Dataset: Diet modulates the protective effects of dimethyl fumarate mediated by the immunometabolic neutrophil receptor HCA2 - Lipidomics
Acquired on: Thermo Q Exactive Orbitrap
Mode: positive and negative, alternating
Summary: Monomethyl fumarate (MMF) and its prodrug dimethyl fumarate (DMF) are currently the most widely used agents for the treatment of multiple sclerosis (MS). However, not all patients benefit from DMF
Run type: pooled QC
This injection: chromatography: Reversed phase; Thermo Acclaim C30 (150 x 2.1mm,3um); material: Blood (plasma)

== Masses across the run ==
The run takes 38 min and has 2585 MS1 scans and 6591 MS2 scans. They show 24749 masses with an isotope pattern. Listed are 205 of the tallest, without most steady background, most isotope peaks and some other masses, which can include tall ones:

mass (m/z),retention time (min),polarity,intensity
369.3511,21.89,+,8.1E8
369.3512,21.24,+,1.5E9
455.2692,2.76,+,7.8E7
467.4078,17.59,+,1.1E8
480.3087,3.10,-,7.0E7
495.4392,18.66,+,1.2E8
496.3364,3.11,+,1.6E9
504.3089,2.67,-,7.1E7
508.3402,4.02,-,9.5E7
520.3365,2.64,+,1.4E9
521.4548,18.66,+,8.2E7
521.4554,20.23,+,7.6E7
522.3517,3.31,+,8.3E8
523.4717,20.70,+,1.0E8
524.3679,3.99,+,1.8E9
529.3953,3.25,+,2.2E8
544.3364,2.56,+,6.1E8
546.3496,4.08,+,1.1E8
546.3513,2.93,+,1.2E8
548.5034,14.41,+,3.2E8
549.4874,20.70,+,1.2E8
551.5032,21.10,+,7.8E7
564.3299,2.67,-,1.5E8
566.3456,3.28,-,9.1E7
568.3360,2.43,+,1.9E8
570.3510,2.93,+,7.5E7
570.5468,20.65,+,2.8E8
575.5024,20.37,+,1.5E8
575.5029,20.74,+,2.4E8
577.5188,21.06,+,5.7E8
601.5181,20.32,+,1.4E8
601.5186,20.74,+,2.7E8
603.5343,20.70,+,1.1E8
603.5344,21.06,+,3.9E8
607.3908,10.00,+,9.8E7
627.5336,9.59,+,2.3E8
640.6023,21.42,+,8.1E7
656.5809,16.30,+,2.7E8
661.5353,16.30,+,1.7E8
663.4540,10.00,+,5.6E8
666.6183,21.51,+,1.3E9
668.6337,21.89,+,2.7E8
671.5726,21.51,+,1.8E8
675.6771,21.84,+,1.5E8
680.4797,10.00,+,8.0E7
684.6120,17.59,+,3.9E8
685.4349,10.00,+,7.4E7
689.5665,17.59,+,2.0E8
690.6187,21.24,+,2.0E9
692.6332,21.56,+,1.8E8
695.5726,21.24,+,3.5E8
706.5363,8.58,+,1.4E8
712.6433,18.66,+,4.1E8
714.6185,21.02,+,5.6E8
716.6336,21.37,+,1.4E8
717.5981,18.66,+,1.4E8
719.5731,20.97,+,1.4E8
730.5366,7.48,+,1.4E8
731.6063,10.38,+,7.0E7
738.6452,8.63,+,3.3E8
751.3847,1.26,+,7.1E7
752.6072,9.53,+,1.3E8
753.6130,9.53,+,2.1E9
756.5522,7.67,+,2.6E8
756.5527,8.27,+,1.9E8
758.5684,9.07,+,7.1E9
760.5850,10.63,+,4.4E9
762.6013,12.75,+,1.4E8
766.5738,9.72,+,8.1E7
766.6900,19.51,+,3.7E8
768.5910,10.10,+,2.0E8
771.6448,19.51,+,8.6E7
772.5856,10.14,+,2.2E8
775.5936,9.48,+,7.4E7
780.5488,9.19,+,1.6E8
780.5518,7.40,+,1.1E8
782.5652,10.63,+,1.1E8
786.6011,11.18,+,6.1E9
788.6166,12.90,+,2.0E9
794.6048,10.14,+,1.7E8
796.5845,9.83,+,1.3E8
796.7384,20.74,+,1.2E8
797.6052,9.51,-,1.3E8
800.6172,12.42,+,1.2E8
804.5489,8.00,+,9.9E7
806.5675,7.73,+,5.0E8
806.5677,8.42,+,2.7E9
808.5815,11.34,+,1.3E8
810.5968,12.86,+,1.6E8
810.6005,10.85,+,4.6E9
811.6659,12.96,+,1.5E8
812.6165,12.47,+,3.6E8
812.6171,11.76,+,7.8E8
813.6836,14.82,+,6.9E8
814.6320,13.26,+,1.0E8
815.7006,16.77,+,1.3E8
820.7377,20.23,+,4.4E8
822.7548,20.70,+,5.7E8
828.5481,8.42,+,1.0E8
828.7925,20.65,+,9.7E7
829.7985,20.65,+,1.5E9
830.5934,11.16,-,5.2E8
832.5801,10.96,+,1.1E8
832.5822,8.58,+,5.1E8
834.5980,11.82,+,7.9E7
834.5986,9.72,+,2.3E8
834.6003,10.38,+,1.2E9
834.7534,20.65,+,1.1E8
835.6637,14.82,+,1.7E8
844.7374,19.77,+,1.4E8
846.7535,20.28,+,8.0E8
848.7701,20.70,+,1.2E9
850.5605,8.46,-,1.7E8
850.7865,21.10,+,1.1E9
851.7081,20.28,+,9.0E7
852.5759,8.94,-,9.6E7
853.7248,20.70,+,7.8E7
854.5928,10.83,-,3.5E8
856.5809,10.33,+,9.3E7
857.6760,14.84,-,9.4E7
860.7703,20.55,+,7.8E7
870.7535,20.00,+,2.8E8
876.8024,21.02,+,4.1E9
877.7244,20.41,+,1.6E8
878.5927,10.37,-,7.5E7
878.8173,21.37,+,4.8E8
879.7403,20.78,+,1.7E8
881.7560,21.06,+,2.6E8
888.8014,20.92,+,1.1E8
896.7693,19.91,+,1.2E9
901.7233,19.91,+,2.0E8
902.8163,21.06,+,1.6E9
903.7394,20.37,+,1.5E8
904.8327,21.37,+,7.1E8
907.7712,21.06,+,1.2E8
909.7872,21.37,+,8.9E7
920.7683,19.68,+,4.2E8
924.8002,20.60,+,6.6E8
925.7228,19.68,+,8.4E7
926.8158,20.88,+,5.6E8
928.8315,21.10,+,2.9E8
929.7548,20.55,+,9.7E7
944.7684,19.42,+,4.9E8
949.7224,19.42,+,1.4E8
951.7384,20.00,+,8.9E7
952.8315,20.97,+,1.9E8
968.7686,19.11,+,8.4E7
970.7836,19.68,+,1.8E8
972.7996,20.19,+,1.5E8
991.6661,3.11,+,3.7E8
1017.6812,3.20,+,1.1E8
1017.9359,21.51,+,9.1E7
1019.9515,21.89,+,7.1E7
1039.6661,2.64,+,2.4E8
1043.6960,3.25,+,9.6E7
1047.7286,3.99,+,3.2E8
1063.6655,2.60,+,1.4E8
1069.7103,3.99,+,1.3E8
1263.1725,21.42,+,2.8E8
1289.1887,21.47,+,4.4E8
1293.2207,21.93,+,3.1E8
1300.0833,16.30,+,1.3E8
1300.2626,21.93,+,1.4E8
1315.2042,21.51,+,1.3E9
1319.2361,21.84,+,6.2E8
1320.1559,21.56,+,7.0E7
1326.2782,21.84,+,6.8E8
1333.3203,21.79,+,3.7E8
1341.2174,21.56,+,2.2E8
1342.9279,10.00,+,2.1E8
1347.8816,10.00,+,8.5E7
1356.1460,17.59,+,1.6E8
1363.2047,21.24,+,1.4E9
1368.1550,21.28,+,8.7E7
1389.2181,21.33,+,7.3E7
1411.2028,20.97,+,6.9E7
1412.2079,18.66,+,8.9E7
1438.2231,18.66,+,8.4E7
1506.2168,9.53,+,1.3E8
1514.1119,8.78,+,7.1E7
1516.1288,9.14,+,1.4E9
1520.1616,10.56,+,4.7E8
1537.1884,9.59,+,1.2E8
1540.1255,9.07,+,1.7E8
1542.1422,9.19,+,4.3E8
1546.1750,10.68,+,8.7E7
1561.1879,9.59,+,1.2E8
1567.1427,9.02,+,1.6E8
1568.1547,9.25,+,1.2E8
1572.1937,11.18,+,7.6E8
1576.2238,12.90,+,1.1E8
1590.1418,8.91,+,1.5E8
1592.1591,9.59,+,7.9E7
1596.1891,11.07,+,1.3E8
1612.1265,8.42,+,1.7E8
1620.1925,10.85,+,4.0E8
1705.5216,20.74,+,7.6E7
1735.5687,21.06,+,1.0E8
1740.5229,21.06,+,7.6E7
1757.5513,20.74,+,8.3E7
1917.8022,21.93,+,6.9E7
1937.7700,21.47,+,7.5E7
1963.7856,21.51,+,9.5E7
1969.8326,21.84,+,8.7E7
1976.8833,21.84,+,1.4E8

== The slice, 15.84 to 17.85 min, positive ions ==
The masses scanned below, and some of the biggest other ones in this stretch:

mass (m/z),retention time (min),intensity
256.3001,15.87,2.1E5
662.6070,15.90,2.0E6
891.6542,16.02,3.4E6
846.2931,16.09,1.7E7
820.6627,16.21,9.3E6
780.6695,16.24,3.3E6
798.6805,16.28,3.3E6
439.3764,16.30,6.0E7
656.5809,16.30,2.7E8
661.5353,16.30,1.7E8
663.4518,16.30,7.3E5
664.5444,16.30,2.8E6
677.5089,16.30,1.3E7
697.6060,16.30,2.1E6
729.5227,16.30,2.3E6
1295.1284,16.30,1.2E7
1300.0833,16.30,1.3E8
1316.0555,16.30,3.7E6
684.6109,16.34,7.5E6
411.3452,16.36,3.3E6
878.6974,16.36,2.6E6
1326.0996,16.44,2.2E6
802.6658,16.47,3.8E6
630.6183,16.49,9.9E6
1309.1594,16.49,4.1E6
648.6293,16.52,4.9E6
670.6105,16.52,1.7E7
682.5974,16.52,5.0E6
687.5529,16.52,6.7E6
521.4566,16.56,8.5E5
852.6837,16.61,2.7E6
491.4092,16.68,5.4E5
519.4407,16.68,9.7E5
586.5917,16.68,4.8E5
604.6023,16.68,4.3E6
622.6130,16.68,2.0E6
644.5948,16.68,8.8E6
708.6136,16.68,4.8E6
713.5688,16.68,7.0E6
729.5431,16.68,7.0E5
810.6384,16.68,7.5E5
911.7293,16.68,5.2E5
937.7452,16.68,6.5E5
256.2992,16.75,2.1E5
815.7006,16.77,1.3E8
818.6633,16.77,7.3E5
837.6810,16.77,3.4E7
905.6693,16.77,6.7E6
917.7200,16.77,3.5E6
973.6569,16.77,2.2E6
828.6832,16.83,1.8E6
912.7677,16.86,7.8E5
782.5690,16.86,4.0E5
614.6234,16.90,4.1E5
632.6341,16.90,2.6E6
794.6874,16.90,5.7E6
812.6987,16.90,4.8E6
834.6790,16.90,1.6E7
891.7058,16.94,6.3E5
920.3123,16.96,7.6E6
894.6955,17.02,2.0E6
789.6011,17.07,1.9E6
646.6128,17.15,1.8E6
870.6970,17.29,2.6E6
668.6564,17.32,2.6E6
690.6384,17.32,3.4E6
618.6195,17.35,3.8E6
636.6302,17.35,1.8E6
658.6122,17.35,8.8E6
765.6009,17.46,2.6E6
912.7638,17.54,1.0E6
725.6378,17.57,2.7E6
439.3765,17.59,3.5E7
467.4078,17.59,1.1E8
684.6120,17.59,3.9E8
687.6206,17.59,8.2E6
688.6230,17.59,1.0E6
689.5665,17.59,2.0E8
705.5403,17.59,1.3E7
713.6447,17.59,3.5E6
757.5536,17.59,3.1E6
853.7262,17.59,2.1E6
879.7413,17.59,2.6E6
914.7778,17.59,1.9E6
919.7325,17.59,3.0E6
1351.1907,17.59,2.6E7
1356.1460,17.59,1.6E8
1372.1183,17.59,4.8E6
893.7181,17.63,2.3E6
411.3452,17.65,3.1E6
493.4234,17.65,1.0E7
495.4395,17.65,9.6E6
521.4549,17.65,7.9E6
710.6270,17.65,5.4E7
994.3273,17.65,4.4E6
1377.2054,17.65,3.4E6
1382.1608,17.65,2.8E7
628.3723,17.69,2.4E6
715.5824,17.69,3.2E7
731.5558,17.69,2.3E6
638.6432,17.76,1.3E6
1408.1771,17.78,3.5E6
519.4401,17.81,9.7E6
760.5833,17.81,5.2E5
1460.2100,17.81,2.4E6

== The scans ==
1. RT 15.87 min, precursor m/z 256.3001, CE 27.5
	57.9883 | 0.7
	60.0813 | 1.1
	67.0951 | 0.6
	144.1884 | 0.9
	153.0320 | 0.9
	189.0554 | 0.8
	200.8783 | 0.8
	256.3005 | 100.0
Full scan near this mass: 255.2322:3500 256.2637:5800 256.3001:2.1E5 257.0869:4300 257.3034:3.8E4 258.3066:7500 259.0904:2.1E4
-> Tentative composition C17H38N+.

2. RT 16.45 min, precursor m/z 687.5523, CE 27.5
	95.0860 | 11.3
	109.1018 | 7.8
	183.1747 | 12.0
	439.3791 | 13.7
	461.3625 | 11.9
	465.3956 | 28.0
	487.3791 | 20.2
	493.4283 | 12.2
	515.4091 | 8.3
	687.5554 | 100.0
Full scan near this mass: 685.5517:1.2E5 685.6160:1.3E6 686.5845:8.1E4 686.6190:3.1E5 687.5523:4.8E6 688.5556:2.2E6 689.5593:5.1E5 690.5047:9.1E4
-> C41H76NaO6+; most likely C41H76O6 as [M+Na]+. No structure assigned.
Fragment ions:
  687.5554 = precursor
  515.4091 = C31H56NaO4+
  487.3791 = C29H52NaO4+
  183.1747 = C12H23O+
  109.1018 = C8H13+
  95.0860 = C7H11+

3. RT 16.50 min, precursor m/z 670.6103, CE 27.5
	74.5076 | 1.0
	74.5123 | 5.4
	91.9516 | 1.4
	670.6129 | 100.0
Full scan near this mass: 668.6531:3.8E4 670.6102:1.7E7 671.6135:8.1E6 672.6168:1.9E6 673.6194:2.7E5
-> The ion is C42H81NNaO3+. This ion alone may not settle the call.

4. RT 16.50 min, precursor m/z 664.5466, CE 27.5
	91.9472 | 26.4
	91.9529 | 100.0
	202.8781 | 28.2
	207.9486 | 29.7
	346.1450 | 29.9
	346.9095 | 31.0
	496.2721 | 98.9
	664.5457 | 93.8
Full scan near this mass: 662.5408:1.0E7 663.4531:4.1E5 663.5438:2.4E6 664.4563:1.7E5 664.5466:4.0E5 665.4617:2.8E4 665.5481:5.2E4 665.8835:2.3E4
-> Reads as inorganic or metal-containing ion.

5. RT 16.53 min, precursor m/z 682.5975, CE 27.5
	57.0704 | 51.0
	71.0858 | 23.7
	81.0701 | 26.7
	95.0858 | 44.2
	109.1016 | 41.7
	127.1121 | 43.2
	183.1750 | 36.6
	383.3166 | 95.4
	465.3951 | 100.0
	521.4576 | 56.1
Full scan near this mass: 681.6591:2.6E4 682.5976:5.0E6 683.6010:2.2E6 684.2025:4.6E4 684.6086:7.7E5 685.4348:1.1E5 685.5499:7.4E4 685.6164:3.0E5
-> Comes out with scan 2, and the two masses fit one molecule, C41H76O6, as [M+Na]+ there and [M+NH4]+ here. [M+NH4]+ of TG 38:1, C41H76O6 (rule-based lipid annotation). Sum composition; the individual chains are not resolved.
Fragment ions:
  521.4576 = C33H61O4+
  465.3951 = C29H53O4+
  383.3166 = C23H43O4+
  183.1750 = C12H23O+
  127.1121 = C8H15O+
  109.1016 = C8H13+
  95.0858 = C7H11+
  81.0701 = C6H9+
  71.0858 = C5H11+
  57.0704 = C4H9+

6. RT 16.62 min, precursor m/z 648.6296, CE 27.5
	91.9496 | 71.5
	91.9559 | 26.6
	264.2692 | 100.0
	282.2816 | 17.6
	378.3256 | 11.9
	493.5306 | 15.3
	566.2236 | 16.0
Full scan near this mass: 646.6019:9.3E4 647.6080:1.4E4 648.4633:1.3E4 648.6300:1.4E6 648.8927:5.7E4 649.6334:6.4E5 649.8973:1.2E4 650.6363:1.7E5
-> [M+H]+ of Cer 18:1;O2/24:1, C42H81NO3 (rule-based lipid annotation).
Fragment ions:
  282.2816 = C18H36NO+
  264.2692 = C18H34N+

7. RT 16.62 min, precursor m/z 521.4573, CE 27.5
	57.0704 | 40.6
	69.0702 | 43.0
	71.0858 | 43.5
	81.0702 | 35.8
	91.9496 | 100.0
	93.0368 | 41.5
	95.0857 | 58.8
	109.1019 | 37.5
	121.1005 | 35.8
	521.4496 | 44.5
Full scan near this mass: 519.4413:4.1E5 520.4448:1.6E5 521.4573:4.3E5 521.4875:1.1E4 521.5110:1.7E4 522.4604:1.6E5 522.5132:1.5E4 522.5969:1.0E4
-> Elutes with scan 5, whose fragments include this mass, so it may be a piece broken off in the ion source. From this scan alone: Tentative composition C33H61O4+.
Fragment ions:
  121.1005 = C9H13+
  109.1019 = C8H13+
  95.0857 = C7H11+
  81.0702 = C6H9+
  71.0858 = C5H11+
  69.0702 = C5H9+
  57.0704 = C4H9+

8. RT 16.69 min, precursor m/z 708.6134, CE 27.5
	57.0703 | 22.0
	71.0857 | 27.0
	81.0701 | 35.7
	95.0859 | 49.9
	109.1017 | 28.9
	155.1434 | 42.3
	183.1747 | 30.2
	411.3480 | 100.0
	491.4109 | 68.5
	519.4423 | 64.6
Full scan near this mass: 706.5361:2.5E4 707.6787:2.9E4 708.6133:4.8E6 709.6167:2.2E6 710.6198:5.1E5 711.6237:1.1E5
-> [M+NH4]+ of TG 40:2, C43H78O6 (rule-based lipid annotation). Only the total of carbons and double bonds is known.
Fragment ions:
  519.4423 = C33H59O4+
  491.4109 = C31H55O4+
  411.3480 = C25H47O4+
  183.1747 = C12H23O+
  155.1434 = C10H19O+
  109.1017 = C8H13+
  95.0859 = C7H11+
  81.0701 = C6H9+
  71.0857 = C5H11+
  57.0703 = C4H9+

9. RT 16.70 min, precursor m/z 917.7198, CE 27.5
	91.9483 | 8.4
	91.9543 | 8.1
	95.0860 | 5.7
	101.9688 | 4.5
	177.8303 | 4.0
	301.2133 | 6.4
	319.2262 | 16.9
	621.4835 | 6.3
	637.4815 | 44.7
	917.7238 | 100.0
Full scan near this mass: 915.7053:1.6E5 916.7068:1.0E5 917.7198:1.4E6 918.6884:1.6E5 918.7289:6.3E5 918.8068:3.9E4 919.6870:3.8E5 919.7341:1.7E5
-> Tentative composition C57H98NaO7+.
Fragment ions:
  917.7238 = precursor
  621.4835 = C39H66NaO4+
  301.2133 = C18H30NaO2+
  95.0860 = C7H11+

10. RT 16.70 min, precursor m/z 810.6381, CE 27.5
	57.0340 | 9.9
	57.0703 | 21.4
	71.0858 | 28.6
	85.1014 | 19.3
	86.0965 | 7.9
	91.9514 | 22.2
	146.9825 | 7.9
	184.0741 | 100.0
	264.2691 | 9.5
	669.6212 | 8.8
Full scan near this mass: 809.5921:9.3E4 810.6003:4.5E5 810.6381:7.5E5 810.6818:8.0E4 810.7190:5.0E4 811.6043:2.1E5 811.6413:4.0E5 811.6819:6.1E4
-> Tentative composition C47H89NO7P+.
Fragment ions:
  669.6212 = C45H81O3+
  264.2691 = C18H34N+
  184.0741 = C5H15NO4P+
  86.0965 = C5H12N+
  85.1014 = C6H13+
  71.0858 = C5H11+
  57.0703 = C4H9+
  57.0340 = C3H5O+

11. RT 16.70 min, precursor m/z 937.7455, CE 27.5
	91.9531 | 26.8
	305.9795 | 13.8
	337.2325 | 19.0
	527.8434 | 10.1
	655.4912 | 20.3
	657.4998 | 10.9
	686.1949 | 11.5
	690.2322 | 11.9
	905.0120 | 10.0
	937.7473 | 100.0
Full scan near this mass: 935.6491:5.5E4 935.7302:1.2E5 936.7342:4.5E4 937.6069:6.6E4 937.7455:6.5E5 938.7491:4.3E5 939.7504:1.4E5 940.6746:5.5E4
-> The ion is C57H102NaO8+. A better scan would help confirm this.

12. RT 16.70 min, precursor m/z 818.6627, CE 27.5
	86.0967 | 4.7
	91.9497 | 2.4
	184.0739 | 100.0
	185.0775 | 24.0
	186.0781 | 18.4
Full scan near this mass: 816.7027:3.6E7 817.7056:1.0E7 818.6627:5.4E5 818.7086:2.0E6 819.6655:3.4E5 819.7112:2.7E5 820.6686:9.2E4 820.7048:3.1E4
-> C46H93NO8P+; most likely C46H92NO8P as [M+H]+. No structure assigned. A better scan would help confirm this. The spectrum may be mixed.
Fragment ions:
  184.0739 = C5H15NO4P+
  86.0967 = C5H12N+

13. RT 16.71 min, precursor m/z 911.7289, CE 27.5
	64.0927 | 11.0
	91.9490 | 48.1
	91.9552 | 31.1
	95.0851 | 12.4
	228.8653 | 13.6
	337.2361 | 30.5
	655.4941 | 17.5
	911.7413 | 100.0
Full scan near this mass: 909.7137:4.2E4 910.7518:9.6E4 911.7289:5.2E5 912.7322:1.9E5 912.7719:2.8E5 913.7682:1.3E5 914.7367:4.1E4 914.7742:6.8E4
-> The ion is C55H100NaO8+. A better scan would help confirm this.

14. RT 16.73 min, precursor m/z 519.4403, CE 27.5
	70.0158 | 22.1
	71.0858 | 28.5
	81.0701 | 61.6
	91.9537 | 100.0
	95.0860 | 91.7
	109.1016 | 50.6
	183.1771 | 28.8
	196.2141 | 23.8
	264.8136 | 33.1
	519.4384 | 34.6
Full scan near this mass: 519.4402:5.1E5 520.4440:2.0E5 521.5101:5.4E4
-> Comes out with scan 8, which has this ion among its fragments, so it may be a piece broken off in the ion source. Going by this scan only: Tentative composition C33H59O4+. A better scan would help confirm this.
Fragment ions:
  519.4384 = precursor
  109.1016 = C8H13+
  95.0860 = C7H11+
  81.0701 = C6H9+
  71.0858 = C5H11+

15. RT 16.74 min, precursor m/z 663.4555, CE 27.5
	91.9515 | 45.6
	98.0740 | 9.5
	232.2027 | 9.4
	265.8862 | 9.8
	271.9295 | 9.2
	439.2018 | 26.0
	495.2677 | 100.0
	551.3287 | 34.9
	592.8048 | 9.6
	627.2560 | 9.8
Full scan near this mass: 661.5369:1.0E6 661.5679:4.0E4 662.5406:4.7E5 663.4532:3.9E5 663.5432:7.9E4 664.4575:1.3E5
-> [M+H]+ of C42H63O4P; probably Tris(2,4-di-tert-butylphenyl)phosphate, CC(C)(C)c1ccc(OP(=O)(Oc2ccc(C(C)(C)C)cc2C(C)(C)C)Oc2ccc(C(C)(C)C)cc2C(C)(C)C)c(C(C)(C)C)c1 or a near isomer.
Possible structures for C42H63O4P [M+H]+ (probability):
  Tris(2,4-di-tert-butylphenyl)phosphate, CC(C)(C)c1ccc(OP(=O)(Oc2ccc(C(C)(C)C)cc2C(C)(C)C)Oc2ccc(C(C)(C)C)cc2C(C)(C)C)c(C(C)(C)C)c1 37%
  tris(3,5-ditert-butylphenyl) phosphate, CC(C)(C)c1cc(OP(=O)(Oc2cc(C(C)(C)C)cc(C(C)(C)C)c2)Oc2cc(C(C)(C)C)cc(C(C)(C)C)c2)cc(C(C)(C)C)c1 4%
  something else 59%
Fragment ions:
  551.3287 = C34H48O4P+
  495.2677 = C30H40O4P+
  439.2018 = C26H32O4P+

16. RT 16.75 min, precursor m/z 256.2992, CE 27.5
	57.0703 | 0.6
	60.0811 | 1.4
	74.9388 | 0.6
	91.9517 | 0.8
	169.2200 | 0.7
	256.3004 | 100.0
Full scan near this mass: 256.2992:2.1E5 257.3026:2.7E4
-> [M]+ of C17H38N; a weak lead is Trimethyltetradecylammonium, CCCCCCCCCCCCCC[N+](C)(C)C or something close to it.

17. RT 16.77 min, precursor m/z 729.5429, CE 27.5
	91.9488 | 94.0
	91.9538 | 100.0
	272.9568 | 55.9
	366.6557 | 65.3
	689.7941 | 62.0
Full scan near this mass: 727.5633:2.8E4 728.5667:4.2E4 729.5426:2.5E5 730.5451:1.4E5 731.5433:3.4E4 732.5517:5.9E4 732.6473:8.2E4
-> Elutes with scan 8, and together they fit one molecule, C43H78O6, as [M+NH4]+ there and [M+K]+ here. That would make the ion C43H78KO6+.

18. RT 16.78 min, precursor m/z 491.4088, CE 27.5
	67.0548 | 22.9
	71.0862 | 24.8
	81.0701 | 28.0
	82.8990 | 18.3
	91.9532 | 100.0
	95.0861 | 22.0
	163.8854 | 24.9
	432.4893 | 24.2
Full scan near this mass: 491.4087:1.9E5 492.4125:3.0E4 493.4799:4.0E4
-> Comes out with scan 8, whose fragments include this mass, so it may be a piece formed before the scan. From this scan alone: The ion is C31H55O4+. A better scan would help confirm this. Some main peaks are unassigned, so the spectrum may be mixed.

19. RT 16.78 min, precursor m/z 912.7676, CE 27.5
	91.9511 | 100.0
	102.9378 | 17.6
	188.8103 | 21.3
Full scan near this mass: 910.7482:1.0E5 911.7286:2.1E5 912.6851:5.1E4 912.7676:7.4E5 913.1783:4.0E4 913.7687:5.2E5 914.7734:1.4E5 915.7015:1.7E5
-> Tentative composition C57H102NO7+. This ion alone may not settle the call. Some main peaks are unassigned, so the spectrum may be mixed.

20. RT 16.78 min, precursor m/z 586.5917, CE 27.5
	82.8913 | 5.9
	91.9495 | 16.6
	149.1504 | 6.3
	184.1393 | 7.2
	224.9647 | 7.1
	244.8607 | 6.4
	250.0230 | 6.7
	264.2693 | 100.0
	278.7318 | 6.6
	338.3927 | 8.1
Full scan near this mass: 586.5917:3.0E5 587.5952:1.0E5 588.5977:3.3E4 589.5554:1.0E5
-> C40H76NO+; most likely C40H79NO3 as [M+H-2H2O]+. No structure assigned. A better scan would help confirm this.
Fragment ions:
  264.2693 = C18H34N+

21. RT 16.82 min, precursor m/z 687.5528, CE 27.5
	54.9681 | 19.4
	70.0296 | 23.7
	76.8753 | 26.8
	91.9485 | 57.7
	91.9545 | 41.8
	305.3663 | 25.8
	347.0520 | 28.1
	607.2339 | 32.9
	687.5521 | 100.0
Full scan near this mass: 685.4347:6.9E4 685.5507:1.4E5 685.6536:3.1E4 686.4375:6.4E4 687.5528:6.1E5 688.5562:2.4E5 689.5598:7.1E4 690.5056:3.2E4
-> This mass peaks at the same time as that of scan 5, and the two masses fit one molecule, C41H76O6, as [M+NH4]+ there and [M+Na]+ here. So this ion is probably C41H76NaO6+.

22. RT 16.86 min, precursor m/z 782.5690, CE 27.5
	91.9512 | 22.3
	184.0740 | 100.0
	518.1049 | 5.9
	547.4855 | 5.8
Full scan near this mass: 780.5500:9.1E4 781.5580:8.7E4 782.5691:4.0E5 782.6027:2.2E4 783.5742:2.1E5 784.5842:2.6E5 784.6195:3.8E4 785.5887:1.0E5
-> C44H81NO8P+; most likely C44H80NO8P as [M+H]+. No structure assigned.
Fragment ions:
  547.4855 = C32H68O4P+
  184.0740 = C5H15NO4P+

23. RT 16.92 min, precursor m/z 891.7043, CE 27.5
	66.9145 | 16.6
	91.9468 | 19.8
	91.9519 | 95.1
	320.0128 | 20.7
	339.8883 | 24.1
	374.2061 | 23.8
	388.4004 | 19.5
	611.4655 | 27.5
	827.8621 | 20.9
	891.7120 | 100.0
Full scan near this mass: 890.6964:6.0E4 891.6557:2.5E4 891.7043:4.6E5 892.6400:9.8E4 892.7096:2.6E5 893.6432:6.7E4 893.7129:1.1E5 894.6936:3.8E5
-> Tentative composition C55H96NaO7+. A better scan would help confirm this.

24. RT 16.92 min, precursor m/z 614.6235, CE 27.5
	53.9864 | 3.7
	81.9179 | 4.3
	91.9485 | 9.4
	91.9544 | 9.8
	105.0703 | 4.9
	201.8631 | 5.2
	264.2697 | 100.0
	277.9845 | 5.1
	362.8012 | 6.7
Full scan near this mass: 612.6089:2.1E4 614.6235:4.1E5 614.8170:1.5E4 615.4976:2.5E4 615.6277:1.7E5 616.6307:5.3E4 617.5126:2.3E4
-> A weak lead: Cer 42:1;O2, C42H83NO3, [M+H-2H2O]+. This ion alone may not settle the call.
Fragment ions:
  264.2697 = C18H34N+
  105.0703 = C8H9+

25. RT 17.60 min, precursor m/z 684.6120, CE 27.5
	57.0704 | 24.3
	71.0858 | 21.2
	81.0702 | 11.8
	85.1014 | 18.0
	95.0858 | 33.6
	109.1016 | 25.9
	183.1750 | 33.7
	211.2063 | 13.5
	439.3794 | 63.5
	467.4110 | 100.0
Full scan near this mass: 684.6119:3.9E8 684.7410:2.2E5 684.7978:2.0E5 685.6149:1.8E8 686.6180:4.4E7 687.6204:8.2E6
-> Level 3: TG 38:0 | C41H78O6 | [M+NH4]+.
Fragment ions:
  467.4110 = C29H55O4+
  439.3794 = C27H51O4+
  211.2063 = C14H27O+
  183.1750 = C12H23O+
  109.1016 = C8H13+
  95.0858 = C7H11+
  85.1014 = C6H13+
  81.0702 = C6H9+
  71.0858 = C5H11+
  57.0704 = C4H9+

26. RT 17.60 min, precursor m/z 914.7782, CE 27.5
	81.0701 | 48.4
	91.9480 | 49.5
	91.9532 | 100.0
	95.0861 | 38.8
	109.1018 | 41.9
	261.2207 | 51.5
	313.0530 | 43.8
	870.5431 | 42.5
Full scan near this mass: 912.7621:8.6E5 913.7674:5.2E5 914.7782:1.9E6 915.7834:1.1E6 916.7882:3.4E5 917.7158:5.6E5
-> Tentative composition C57H104NO7+. This ion alone may not settle the call.

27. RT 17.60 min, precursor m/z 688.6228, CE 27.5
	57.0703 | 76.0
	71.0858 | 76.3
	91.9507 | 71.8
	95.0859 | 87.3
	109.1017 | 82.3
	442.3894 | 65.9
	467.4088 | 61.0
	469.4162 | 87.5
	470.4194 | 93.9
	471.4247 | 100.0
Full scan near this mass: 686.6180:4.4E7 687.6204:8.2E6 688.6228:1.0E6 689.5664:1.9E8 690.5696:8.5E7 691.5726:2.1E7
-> Tentative formulas, best first: C44H82NO4+ 0.68. Assuming C44H82NO4+: peaks explained: 471.4247 C32H55O2+, 470.4194 C28H56NO4+, 467.4088 C29H55O4+, 442.3894 C26H52NO4+, 109.1017 C8H13+, 95.0859 C7H11+, 71.0858 C5H11+, 57.0703 C4H9+. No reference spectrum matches.

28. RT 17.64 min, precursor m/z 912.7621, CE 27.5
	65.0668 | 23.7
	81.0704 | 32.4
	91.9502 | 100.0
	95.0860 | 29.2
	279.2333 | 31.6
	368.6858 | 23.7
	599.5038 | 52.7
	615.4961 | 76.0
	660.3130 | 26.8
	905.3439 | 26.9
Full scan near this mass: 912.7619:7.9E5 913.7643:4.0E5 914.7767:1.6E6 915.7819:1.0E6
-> Tentative composition C57H102NO7+. A better scan would help confirm this.
Fragment ions:
  615.4961 = C39H67O5+
  599.5038 = C39H67O4+
  279.2333 = C18H31O2+
  95.0860 = C7H11+
  81.0704 = C6H9+

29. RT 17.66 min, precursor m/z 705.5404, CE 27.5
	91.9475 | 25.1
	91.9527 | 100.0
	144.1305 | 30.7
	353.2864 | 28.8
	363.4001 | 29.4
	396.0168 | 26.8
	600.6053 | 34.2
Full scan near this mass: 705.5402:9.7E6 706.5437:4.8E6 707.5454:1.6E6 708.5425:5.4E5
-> Elutes with scan 25, and the two masses fit one molecule, C41H78O6, as [M+NH4]+ there and [M+K]+ here. The ion is then C41H78KO6+.

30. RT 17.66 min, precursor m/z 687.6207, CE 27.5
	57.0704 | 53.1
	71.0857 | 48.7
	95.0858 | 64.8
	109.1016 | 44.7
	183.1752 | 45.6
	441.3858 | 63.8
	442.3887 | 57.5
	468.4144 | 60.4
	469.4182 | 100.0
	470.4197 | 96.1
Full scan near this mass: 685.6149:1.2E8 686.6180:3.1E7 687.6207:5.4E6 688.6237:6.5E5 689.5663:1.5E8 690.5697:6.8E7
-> Small ions: 109.1016 C8H13+, 95.0858 C7H11+, 71.0857 C5H11+, 57.0704 C4H9+. Formula: undetermined. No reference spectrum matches.

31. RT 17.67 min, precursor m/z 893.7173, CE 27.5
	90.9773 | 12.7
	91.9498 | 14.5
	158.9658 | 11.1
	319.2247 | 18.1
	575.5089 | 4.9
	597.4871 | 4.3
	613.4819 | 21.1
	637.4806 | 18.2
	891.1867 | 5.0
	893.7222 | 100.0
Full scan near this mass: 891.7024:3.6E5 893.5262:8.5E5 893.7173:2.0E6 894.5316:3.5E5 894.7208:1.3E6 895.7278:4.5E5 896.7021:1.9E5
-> Tentative composition C55H98NaO7+.
Fragment ions:
  893.7222 = precursor
  637.4806 = C39H66NaO5+
  575.5089 = C37H67O4+
  319.2247 = C18H32NaO3+

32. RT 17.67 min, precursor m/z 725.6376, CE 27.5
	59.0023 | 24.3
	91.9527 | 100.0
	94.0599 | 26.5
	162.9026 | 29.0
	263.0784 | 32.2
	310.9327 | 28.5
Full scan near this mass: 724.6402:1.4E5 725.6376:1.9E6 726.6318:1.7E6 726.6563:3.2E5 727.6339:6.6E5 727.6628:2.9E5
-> Tentative composition C43H85N2O6+. This ion alone may not settle the call. Some main peaks are unassigned, so the spectrum may be mixed.

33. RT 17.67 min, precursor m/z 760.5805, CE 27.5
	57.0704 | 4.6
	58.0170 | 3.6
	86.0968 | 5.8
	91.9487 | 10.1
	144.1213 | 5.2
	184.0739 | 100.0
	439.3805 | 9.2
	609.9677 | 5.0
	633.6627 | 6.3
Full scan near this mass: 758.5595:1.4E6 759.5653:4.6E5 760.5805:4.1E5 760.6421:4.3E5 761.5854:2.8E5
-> Probably PC 34:1, C42H82NO8P, as [M+H]+. The spectrum may be mixed.
Fragment ions:
  439.3805 = C27H51O4+
  184.0739 = C5H15NO4P+
  86.0968 = C5H12N+
  57.0704 = C4H9+

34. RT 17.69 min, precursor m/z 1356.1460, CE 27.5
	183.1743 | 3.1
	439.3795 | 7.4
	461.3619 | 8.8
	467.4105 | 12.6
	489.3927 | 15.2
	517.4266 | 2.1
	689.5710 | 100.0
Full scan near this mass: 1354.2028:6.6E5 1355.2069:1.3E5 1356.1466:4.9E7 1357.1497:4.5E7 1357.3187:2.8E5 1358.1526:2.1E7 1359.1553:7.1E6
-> Appears at about the same time as scan 25, and together they fit one molecule, C41H78O6, as [M+NH4]+ there and [2M+Na]+ here. The ion is then C82H156NaO12+.

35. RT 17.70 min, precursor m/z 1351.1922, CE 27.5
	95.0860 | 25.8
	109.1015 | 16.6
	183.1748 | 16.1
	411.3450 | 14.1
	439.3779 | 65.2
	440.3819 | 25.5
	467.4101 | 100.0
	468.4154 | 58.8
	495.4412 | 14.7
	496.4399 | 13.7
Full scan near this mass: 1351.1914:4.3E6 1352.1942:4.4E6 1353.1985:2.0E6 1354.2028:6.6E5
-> Appears at about the same time as scan 25, and the two masses fit one molecule, C41H78O6, as [M+NH4]+ there and [2M+NH4]+ here. So this ion is probably C82H160NO12+.
Fragment ions:
  496.4399 = C30H58NO4+
  495.4412 = C31H59O4+
  467.4101 = C29H55O4+
  439.3779 = C27H51O4+
  411.3450 = C25H47O4+
  183.1748 = C12H23O+
  109.1015 = C8H13+
  95.0860 = C7H11+

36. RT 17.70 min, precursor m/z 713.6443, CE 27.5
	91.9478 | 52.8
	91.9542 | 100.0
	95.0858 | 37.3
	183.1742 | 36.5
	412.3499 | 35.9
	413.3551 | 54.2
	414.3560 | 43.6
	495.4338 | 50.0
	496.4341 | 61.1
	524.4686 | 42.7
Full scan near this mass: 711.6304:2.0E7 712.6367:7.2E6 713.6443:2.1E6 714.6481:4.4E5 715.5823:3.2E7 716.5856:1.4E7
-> Small ions: 95.0858 C7H11+. Formula: undetermined. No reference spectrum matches.

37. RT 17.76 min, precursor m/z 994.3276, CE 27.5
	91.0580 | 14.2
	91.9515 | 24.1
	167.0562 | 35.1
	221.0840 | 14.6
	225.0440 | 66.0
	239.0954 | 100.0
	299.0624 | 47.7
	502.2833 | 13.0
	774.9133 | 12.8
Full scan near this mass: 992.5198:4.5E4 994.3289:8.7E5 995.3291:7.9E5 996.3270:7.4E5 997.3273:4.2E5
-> Reads as siloxane background ion.

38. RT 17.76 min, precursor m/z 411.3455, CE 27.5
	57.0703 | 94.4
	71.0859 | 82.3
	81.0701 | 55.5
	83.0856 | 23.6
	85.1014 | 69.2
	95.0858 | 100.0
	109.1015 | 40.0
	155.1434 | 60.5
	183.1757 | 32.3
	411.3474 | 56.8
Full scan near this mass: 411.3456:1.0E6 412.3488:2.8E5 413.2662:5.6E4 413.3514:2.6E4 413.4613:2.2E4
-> Tentative composition C25H47O4+.
Fragment ions:
  411.3474 = precursor
  183.1757 = C12H23O+
  155.1434 = C10H19O+
  109.1015 = C8H13+
  95.0858 = C7H11+
  85.1014 = C6H13+
  83.0856 = C6H11+
  81.0701 = C6H9+
  71.0859 = C5H11+
  57.0703 = C4H9+

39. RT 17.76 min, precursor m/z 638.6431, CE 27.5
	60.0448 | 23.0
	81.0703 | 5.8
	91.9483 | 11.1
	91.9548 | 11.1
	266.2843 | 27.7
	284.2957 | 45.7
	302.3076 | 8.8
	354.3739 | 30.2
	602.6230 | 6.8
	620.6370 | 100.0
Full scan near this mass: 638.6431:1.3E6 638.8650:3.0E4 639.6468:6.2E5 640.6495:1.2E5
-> Probably Cer 41:0;O2, C41H83NO3, as [M+H]+.
Fragment ions:
  620.6370 = C41H82NO2+ loss of H2O
  602.6230 = C41H80NO+ loss of 2 H2O
  354.3739 = C23H48NO+
  302.3076 = C18H40NO2+
  284.2957 = C18H38NO+
  266.2843 = C18H36N+
  81.0703 = C6H9+
  60.0448 = C2H6NO+

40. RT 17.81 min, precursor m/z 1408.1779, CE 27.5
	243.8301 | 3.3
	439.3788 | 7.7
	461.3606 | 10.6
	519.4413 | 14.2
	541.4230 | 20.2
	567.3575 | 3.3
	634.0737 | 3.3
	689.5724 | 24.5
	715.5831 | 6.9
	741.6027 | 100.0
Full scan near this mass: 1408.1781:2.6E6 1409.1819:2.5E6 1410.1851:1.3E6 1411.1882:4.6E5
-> Tentative composition C86H160NaO12+. This ion alone may not settle the call. Some main peaks are unassigned, so the spectrum may be mixed.

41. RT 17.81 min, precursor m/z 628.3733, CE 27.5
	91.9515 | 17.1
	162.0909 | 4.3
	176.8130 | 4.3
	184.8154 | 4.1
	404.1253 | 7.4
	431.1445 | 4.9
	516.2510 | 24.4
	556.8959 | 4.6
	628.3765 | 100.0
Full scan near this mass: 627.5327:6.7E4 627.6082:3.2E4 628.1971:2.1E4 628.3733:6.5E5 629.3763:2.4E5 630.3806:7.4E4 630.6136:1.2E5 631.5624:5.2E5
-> Bemotrizinol, CCCCC(CC)COc1ccc(-c2nc(-c3ccc(OC)cc3)nc(-c3ccc(OCC(CC)CCCC)cc3O)n2)c(O)c1 or a close isomer (C38H49N3O5, [M+H]+). Class: Phenol ethers. A better scan would help confirm this.
Possible structures for C38H49N3O5 [M+H]+ (probability):
  Bemotrizinol, CCCCC(CC)COc1ccc(-c2nc(-c3ccc(OC)cc3)nc(-c3ccc(OCC(CC)CCCC)cc3O)n2)c(O)c1 30%
  something else 70%
Fragment ions:
  628.3765 = precursor
  516.2510 = C30H34N3O5+
  404.1253 = C22H18N3O5+
  162.0909 = C10H12NO+

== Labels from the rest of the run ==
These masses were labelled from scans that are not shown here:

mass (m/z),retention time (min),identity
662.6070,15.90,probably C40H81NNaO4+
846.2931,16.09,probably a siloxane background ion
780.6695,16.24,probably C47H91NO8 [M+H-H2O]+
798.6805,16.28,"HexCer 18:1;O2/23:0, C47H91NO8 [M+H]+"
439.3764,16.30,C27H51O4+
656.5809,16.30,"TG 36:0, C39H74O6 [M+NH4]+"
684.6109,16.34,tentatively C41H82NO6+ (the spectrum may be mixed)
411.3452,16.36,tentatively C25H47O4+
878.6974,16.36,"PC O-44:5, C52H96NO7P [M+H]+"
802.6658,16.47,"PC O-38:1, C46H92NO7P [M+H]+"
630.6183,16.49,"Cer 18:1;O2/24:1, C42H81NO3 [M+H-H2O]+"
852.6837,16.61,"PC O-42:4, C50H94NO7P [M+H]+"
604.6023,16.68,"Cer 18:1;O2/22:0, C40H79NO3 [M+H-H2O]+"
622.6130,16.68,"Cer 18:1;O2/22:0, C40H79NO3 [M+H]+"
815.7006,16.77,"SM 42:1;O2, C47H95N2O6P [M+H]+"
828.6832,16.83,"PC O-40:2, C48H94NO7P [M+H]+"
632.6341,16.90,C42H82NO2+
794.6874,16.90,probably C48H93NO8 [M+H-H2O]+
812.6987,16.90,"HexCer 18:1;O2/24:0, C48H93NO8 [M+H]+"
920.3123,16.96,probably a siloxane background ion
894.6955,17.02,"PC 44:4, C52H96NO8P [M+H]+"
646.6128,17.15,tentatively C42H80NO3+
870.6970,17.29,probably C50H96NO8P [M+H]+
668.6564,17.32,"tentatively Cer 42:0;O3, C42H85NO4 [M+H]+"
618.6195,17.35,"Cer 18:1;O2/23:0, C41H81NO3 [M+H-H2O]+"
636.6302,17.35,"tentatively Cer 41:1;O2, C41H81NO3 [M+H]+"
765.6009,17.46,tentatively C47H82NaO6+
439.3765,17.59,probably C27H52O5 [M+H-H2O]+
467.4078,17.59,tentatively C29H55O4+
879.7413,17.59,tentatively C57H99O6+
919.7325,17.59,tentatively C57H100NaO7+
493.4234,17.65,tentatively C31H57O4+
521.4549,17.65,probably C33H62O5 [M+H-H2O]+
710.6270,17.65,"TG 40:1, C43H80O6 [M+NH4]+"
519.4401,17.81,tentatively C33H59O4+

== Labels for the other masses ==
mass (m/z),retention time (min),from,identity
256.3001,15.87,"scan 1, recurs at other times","tentatively C17H38N+ (perhaps background, or a peak's tail)"
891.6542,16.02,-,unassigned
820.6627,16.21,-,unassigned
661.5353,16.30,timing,probably [M+Na]+ of the molecule that gives 656.5809 (TG 36:0)
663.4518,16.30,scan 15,"likely Tris(2,4-di-tert-butylphenyl)phosphate or an isomer, C42H63O4P [M+H]+, usually a lab contaminant"
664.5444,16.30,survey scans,probably an isotope peak of 661.5353
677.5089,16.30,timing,probably [M+K]+ of the molecule that gives 656.5809 (TG 36:0)
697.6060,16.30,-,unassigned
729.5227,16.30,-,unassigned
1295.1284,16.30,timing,probably [2M+NH4]+ of the molecule that gives 656.5809 (TG 36:0)
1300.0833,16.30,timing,probably [2M+Na]+ of the molecule that gives 656.5809 (TG 36:0)
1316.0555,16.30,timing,probably [2M+K]+ of the molecule that gives 656.5809 (TG 36:0)
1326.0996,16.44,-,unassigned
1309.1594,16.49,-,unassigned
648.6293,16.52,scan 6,"Cer 18:1;O2/24:1, C42H81NO3 [M+H]+"
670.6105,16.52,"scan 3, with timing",probably [M+Na]+ of the molecule that gives 648.6293 (Cer 18:1;O2/24:1)
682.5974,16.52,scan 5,"TG 38:1, C41H76O6 [M+NH4]+"
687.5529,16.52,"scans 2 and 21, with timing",probably [M+Na]+ of the molecule that gives 682.5974 (TG 38:1)
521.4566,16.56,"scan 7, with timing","C33H61O4+, probably an in-source fragment of the molecule that gives 682.5974 (TG 38:1)"
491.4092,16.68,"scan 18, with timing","C31H55O4+, probably an in-source fragment of the molecule that gives 708.6136 (TG 40:2)"
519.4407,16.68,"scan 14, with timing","C33H59O4+, probably an in-source fragment of the molecule that gives 708.6136 (TG 40:2)"
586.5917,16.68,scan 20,probably C40H79NO3 [M+H-2H2O]+
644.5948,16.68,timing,probably [M+Na]+ of the molecule that gives 622.6130 (Cer 18:1;O2/22:0)
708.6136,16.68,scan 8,"TG 40:2, C43H78O6 [M+NH4]+"
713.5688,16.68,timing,probably [M+Na]+ of the molecule that gives 708.6136 (TG 40:2)
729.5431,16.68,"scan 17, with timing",probably [M+K]+ of the molecule that gives 708.6136 (TG 40:2)
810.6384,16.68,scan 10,tentatively C47H89NO7P+
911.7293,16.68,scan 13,probably C55H100NaO8+
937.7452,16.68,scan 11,probably C57H102NaO8+
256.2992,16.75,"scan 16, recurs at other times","tentatively Trimethyltetradecylammonium or an isomer, C17H38N [M]+, usually a lab contaminant (perhaps background, or a peak's tail)"
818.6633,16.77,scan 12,probably C46H92NO8P [M+H]+ (the spectrum may be mixed)
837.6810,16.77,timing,probably [M+Na]+ of the molecule that gives 815.7006 (SM 42:1;O2)
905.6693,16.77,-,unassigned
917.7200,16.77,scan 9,tentatively C57H98NaO7+
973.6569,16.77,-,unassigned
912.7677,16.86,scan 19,tentatively C57H102NO7+ (the spectrum may be mixed)
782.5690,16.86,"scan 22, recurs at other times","probably C44H80NO8P [M+H]+ (perhaps background, or a peak's tail)"
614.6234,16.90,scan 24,"tentatively Cer 42:1;O2, C42H83NO3 [M+H-2H2O]+"
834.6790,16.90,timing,probably [M+Na]+ of the molecule that gives 812.6987 (HexCer 18:1;O2/24:0)
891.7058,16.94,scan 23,tentatively C55H96NaO7+
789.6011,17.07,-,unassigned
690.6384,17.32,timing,probably [M+Na]+ of the molecule that gives 668.6564 (tentatively Cer 42:0;O3)
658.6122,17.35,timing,probably [M+Na]+ of the molecule that gives 636.6302 (tentatively Cer 41:1;O2)
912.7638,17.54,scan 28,tentatively C57H102NO7+
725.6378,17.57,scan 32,tentatively C43H85N2O6+ (the spectrum may be mixed)
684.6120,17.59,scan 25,"TG 38:0, C41H78O6 [M+NH4]+"
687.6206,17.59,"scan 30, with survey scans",probably an isotope peak of 684.6120
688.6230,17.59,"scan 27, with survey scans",probably an isotope peak of 684.6120
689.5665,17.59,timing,probably [M+Na]+ of the molecule that gives 684.6120 (TG 38:0)
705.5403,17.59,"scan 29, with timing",probably [M+K]+ of the molecule that gives 684.6120 (TG 38:0)
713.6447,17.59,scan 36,unassigned
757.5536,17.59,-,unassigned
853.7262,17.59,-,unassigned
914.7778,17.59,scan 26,tentatively C57H104NO7+
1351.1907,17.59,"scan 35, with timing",probably [2M+NH4]+ of the molecule that gives 684.6120 (TG 38:0)
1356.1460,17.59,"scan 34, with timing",probably [2M+Na]+ of the molecule that gives 684.6120 (TG 38:0)
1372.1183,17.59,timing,probably [2M+K]+ of the molecule that gives 684.6120 (TG 38:0)
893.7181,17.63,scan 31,tentatively C55H98NaO7+
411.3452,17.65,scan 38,tentatively C25H47O4+
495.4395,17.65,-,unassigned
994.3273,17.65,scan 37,probably a siloxane background ion
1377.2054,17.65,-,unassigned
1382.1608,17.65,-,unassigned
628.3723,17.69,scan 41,"likely Bemotrizinol or an isomer, C38H49N3O5 [M+H]+, usually a lab contaminant"
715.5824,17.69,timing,probably [M+Na]+ of the molecule that gives 710.6270 (TG 40:1)
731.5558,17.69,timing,probably [M+K]+ of the molecule that gives 710.6270 (TG 40:1)
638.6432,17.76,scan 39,"likely Cer 41:0;O2, C41H83NO3 [M+H]+"
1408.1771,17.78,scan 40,tentatively C86H160NaO12+ (the spectrum may be mixed)
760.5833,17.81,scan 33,"likely PC 34:1, C42H82NO8P [M+H]+ (the spectrum may be mixed)"
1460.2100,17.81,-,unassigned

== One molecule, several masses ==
- At 16.30 min, 6 masses probably come from one molecule, TG 36:0 (C39H74O6): 656.5809 [M+NH4]+, 661.5353 [M+Na]+, 677.5089 [M+K]+, 1300.0833 [2M+Na]+, 1295.1284 [2M+NH4]+ and 1316.0555 [2M+K]+.
- At 16.52 min, 3 masses probably come from one molecule, TG 38:1 (C41H76O6): 682.5974 [M+NH4]+, 687.5529 [M+Na]+ and 521.4566 fragment.
- At 16.52 min, 2 masses probably come from one molecule, Cer 18:1;O2/24:1 (C42H81NO3): 648.6293 [M+H]+ and 670.6105 [M+Na]+.
- At 16.68 min, 5 masses probably come from one molecule, TG 40:2 (C43H78O6): 708.6136 [M+NH4]+, 713.5688 [M+Na]+, 729.5431 [M+K]+, 491.4092 fragment and 519.4407 fragment.
- At 16.68 min, 2 masses probably come from one molecule, Cer 18:1;O2/22:0 (C40H79NO3): 622.6130 [M+H]+ and 644.5948 [M+Na]+.
- At 16.77 min, 2 masses probably come from one molecule, SM 42:1;O2 (C47H95N2O6P): 815.7006 [M+H]+ and 837.6810 [M+Na]+.
- At 16.90 min, 2 masses probably come from one molecule, HexCer 18:1;O2/24:0 (C48H93NO8): 812.6987 [M+H]+ and 834.6790 [M+Na]+.
- At 17.32 min, 2 masses probably come from one molecule, tentatively Cer 42:0;O3 (C42H85NO4): 668.6564 [M+H]+ and 690.6384 [M+Na]+.
- At 17.35 min, 2 masses probably come from one molecule, tentatively Cer 41:1;O2 (C41H81NO3): 636.6302 [M+H]+ and 658.6122 [M+Na]+.
- At 17.59 min, 6 masses probably come from one molecule, TG 38:0 (C41H78O6): 684.6120 [M+NH4]+, 689.5665 [M+Na]+, 705.5403 [M+K]+, 1356.1460 [2M+Na]+, 1351.1907 [2M+NH4]+ and 1372.1183 [2M+K]+.
- At 17.65 min, 3 masses probably come from one molecule, TG 40:1 (C43H80O6): 710.6270 [M+NH4]+, 715.5824 [M+Na]+ and 731.5558 [M+K]+.